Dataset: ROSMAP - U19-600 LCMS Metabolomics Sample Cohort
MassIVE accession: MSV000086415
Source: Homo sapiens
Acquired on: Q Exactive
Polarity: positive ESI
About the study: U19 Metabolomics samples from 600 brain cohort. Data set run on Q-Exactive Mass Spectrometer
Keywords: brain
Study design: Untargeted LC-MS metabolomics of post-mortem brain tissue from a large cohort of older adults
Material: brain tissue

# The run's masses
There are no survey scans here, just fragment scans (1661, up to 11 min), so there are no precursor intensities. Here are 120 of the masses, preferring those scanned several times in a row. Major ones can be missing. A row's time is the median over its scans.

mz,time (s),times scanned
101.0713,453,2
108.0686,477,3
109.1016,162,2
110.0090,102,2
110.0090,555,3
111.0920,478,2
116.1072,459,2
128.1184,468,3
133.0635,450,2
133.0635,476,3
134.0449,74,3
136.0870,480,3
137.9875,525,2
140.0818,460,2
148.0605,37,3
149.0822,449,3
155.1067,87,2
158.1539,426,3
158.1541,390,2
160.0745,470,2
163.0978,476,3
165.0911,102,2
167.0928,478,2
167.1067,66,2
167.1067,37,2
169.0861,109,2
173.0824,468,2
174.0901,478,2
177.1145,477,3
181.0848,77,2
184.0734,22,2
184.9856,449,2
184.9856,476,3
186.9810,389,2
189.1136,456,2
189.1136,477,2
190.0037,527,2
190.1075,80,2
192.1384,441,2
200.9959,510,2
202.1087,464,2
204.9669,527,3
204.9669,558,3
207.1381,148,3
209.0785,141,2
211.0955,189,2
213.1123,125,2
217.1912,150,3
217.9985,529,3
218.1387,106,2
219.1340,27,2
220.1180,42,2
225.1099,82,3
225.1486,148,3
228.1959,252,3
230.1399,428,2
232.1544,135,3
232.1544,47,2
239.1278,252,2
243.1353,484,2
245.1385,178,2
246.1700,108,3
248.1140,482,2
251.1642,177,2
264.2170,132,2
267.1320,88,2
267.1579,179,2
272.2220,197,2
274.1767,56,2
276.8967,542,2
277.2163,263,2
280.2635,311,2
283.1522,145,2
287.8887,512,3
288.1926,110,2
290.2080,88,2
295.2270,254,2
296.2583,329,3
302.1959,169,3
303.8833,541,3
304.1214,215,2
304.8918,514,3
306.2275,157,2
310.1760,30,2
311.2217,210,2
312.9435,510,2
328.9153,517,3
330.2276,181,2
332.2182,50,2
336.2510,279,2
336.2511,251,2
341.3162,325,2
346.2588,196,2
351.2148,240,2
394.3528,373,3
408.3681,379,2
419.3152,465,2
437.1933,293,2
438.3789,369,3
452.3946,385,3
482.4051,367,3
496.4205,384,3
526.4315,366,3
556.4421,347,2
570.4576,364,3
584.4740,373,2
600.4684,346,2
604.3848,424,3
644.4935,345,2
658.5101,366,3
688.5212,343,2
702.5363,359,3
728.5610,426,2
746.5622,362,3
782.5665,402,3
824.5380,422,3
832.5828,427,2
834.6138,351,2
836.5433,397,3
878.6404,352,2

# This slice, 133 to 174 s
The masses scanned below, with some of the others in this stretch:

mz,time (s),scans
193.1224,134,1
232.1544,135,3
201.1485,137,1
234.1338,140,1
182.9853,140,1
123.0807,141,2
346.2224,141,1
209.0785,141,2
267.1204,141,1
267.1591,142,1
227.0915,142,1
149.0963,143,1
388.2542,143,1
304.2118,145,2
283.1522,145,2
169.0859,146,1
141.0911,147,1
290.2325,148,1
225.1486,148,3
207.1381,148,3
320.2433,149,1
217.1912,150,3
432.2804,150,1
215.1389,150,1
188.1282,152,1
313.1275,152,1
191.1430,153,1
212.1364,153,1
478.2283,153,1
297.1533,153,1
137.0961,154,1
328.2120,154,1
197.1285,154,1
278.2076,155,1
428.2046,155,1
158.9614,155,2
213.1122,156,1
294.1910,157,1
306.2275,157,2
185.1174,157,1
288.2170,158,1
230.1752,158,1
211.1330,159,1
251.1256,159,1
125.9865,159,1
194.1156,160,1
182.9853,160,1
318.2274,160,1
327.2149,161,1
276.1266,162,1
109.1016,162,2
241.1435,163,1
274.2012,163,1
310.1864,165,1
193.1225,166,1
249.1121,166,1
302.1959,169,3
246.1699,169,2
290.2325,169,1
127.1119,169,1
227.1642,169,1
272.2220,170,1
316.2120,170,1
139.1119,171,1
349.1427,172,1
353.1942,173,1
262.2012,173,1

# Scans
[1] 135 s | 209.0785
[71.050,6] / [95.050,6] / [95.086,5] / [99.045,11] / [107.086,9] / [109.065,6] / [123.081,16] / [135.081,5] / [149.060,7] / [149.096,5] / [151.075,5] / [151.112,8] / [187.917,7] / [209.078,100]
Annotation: Low-mass fragments fit 123.081 C8H11O+, 107.086 C8H11+, 99.045 C5H7O2+, 95.050 C6H7O+, 71.050 C4H7O+.

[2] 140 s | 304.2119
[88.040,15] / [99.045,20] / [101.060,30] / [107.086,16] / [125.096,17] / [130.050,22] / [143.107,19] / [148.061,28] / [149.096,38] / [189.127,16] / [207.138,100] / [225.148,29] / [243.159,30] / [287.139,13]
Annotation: Ion formula probably C15H30NO5+. (p = 0.81)

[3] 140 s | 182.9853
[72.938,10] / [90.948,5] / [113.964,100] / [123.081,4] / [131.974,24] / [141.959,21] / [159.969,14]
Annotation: Reads as inorganic or metal-containing ion. (p = 0.80)

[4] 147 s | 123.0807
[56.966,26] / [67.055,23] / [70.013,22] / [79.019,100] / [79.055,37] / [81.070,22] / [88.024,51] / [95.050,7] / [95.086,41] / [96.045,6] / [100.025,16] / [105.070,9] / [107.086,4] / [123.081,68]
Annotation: Neutral losses: CO to 95.086, C2H2O to 81.070. Likely formula C8H10O ([M+H]+, ion C8H11O+). (p = 0.86)

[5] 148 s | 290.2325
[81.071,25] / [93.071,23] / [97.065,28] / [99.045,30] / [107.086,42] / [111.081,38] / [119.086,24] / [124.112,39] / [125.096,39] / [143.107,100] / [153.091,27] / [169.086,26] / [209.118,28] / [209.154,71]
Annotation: The ion is C15H32NO4+. (p = 0.93)

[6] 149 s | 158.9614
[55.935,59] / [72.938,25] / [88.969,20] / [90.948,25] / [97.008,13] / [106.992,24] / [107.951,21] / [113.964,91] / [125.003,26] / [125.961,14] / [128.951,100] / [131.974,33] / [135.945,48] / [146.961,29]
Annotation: Reads as salt cluster ion. (p = 0.80)

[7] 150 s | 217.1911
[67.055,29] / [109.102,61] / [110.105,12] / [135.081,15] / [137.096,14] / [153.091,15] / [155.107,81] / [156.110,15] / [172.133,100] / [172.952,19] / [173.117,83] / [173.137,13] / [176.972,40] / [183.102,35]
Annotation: Neutral losses: C2H7N to 172.133. Ion formula probably C11H25N2O2+. Another ion of the same compound would help confirm this. Some main peaks are unassigned, so the spectrum may be mixed.

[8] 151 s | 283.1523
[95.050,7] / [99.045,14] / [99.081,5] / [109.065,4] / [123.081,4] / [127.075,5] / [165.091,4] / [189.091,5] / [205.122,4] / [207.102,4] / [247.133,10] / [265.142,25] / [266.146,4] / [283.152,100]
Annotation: Neutral losses: H2O to 265.142, 2 H2O to 247.133. Low-mass fragments fit 127.075 C7H11O2+, 123.081 C8H11O+, 109.065 C7H9O+, 99.081 C6H11O+, 99.045 C5H7O2+.

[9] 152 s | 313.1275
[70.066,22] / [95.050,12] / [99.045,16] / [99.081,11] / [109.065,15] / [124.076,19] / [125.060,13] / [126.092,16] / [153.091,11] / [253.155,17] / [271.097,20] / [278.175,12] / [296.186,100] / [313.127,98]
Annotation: Low-mass fragments fit 126.092 C7H12NO+, 125.060 C7H9O2+, 124.076 C7H10NO+, 109.065 C7H9O+, 99.045 C5H7O2+.

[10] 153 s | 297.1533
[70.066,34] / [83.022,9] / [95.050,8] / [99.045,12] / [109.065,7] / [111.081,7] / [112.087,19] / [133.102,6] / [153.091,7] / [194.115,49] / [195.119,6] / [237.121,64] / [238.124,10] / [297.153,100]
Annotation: Low-mass fragments fit 112.087 C5H10N3+, 111.081 C7H11O+, 109.065 C7H9O+, 99.045 C5H7O2+, 95.050 C6H7O+.

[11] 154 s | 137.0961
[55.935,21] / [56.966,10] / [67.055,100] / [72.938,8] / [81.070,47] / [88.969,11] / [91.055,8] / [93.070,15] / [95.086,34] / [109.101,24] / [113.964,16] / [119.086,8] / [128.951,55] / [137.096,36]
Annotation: Neutral losses: CO to 109.101, C2H2O to 95.086. Likely formula C9H12O ([M+H]+, ion C9H13O+). (p = 0.73)

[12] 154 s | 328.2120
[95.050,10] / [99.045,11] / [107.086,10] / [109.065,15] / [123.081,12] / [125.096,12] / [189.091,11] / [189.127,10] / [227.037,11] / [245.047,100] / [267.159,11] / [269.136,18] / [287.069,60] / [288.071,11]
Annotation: Ion formula probably C17H30NO5+. Some main peaks are unassigned, so the spectrum may be mixed.

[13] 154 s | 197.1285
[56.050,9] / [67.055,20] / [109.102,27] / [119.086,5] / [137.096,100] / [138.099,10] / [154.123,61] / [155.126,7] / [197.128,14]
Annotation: Neutral losses: HNCO to 154.123. Likely formula C10H16N2O2 ([M+H]+, ion C10H17N2O2+). (p = 0.83)

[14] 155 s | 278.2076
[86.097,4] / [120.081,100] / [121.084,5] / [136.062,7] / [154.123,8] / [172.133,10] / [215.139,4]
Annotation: Low-mass fragments fit 172.133 C9H18NO2+, 154.123 C9H16NO+. Formula candidates: C12H28N3O4+, score 0.62. Top candidate: [M+H]+ of C12H27N3O4.

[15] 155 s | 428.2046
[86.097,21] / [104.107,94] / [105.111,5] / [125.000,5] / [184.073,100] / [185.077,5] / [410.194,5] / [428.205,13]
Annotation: Likely the lipid LPC 9:1;O2 (C17H34NO9P, [M+H]+). (p = 0.78)

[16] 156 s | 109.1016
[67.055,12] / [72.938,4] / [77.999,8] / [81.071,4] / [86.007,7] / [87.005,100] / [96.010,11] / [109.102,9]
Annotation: Neutral losses: C3H6 to 67.055. The ion is C8H13+. This scan alone may not settle the call. Some main peaks are unassigned, so the spectrum may be mixed.

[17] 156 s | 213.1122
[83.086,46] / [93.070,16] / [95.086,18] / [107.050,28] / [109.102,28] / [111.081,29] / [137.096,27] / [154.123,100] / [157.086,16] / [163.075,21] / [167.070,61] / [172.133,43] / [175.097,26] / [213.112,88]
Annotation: Neutral losses: C2H6O to 167.070. Likely formula C11H16O4 ([M+H]+, ion C11H17O4+). (p = 0.86).
Candidates for C11H16O4 [M+H]+, with the chance of each: 14% 4-(3-hydroxypropyl)-2,6-dimethoxyphenol, COc1cc(CCCO)cc(OC)c1O; 86% none of these

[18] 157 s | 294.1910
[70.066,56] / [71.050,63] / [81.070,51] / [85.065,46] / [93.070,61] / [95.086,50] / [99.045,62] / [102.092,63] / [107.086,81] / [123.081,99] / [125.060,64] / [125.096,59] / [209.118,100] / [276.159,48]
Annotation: Ion formula probably C13H28NO6+. This scan alone may not settle the call. (p = 0.81)

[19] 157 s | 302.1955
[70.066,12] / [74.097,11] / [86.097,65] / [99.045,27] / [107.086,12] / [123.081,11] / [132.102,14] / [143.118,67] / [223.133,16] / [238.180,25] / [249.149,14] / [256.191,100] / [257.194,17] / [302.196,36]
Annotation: Neutral losses: CH2O2 to 256.191, CH2O2 + H2O to 238.180. Ion formula probably C15H28NO5+. (p = 0.78)

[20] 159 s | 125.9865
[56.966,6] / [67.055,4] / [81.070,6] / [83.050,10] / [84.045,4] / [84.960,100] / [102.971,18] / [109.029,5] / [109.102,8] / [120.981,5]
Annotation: Probably not a sample metabolite as such: calcium adduct ion, CaC3H4NO2+. (p = 0.79)

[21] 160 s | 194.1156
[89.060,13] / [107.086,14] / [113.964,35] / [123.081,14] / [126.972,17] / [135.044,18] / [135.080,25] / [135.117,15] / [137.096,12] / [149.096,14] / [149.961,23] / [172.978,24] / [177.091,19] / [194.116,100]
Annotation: Low-mass fragments fit 135.080 C9H11O+, 89.060 C4H9O2+.

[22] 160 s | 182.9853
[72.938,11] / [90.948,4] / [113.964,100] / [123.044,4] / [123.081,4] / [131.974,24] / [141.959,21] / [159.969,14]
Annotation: Reads as inorganic or metal-containing ion. (p = 0.80)

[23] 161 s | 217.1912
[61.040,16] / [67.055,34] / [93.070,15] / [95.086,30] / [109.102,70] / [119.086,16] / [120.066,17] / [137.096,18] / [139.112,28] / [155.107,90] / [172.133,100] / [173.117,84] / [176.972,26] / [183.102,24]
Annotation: Neutral losses: C2H7N to 172.133. Ion formula probably C11H25N2O2+. Another ion of the same compound would help confirm this. (p = 0.59)

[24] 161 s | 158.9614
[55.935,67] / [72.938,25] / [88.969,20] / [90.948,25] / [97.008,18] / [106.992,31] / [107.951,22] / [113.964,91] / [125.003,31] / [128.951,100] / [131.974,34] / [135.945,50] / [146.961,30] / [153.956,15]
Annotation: Reads as salt cluster ion. (p = 0.80)

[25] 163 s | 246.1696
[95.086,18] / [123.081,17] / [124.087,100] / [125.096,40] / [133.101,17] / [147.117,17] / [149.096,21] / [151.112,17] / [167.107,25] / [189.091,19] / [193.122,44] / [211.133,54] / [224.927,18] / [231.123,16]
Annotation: Neutral losses: H2O + NH3 to 211.133. Likely formula C12H20O4 ([M+NH4]+, ion C12H24NO4+). (p = 0.74)

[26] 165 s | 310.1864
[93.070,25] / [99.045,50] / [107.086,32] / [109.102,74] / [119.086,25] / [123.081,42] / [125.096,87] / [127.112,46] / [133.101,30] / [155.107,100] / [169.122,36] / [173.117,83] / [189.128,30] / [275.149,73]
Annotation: Likely formula C13H24O7 ([M+NH4]+, ion C13H28NO7+). (p = 0.92)

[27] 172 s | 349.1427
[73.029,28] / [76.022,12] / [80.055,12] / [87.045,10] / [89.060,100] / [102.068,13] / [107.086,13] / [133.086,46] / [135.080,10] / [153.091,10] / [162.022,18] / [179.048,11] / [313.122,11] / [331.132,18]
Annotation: Likely formula C14H24N2O6S ([M+H]+, ion C14H25N2O6S+). (p = 0.95) Class: Carboxylic acids and derivatives.

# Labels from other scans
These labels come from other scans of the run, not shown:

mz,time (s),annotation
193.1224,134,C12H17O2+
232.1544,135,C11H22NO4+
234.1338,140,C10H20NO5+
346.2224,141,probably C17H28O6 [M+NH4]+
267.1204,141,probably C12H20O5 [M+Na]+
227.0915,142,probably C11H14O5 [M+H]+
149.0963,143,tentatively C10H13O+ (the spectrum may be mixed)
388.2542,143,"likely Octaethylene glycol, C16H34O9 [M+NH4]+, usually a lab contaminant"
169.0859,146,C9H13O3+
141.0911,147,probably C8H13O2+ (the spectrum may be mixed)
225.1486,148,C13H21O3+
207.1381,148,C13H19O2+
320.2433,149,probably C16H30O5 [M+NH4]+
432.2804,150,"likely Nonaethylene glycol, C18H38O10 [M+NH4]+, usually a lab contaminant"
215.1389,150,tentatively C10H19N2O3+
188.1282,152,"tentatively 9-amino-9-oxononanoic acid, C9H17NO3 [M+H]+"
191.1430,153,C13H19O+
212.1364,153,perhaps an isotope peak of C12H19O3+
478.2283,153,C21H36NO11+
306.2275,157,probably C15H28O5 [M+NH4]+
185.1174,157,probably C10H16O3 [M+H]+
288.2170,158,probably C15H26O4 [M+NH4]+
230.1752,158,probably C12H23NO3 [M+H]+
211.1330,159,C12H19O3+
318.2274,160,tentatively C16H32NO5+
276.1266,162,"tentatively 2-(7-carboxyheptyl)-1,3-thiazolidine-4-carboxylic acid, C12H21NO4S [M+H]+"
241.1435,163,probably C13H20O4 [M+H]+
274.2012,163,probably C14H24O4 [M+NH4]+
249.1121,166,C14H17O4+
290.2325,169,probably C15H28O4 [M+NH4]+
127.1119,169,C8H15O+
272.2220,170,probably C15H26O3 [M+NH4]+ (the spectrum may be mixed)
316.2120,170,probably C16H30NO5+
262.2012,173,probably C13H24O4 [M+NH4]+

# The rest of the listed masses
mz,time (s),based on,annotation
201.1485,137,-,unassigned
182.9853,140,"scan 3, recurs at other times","probably an inorganic or metal-containing ion (perhaps background, or a peak's tail)"
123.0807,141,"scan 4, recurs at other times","probably C8H10O [M+H]+ (perhaps background, or a peak's tail)"
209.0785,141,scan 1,unassigned
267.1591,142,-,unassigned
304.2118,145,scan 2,tentatively C15H30NO5+
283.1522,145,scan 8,unassigned
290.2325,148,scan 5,C15H32NO4+
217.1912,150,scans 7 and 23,tentatively C11H25N2O2+ (the spectrum may be mixed)
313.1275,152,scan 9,unassigned
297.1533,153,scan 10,unassigned
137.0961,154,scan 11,probably C9H12O [M+H]+
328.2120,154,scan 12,tentatively C17H30NO5+ (the spectrum may be mixed)
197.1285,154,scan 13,probably C10H16N2O2 [M+H]+
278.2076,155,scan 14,unassigned
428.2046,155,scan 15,"likely LPC 9:1;O2, C17H34NO9P [M+H]+"
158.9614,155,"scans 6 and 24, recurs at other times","probably a salt cluster ion (perhaps background, or a peak's tail)"
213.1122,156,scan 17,probably C11H16O4 [M+H]+
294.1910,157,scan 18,tentatively C13H28NO6+
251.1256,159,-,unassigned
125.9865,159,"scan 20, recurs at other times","probably a calcium adduct ion (perhaps background, or a peak's tail)"
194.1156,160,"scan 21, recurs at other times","unassigned (perhaps background, or a peak's tail)"
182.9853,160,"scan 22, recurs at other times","probably an inorganic or metal-containing ion (perhaps background, or a peak's tail)"
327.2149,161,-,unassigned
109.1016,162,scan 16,probably C8H13+ (the spectrum may be mixed)
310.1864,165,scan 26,probably C13H24O7 [M+NH4]+
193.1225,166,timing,probably [M+H-2H2O]+ of the molecule that gives 246.1699 (C12H20O4)
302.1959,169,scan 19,tentatively C15H28NO5+
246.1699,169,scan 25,probably C12H20O4 [M+NH4]+
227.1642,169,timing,probably [M+H-H2O]+ of the molecule that gives 262.2012 (C13H24O4)
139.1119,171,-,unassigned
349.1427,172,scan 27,probably C14H24N2O6S [M+H]+
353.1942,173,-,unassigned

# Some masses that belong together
- At 169 s, 2 masses probably come from one molecule, C12H20O4: 246.1699 [M+NH4]+ and 193.1225 [M+H-2H2O]+.
- At 173 s, 2 masses probably come from one molecule, C13H24O4: 262.2012 [M+NH4]+ and 227.1642 [M+H-H2O]+.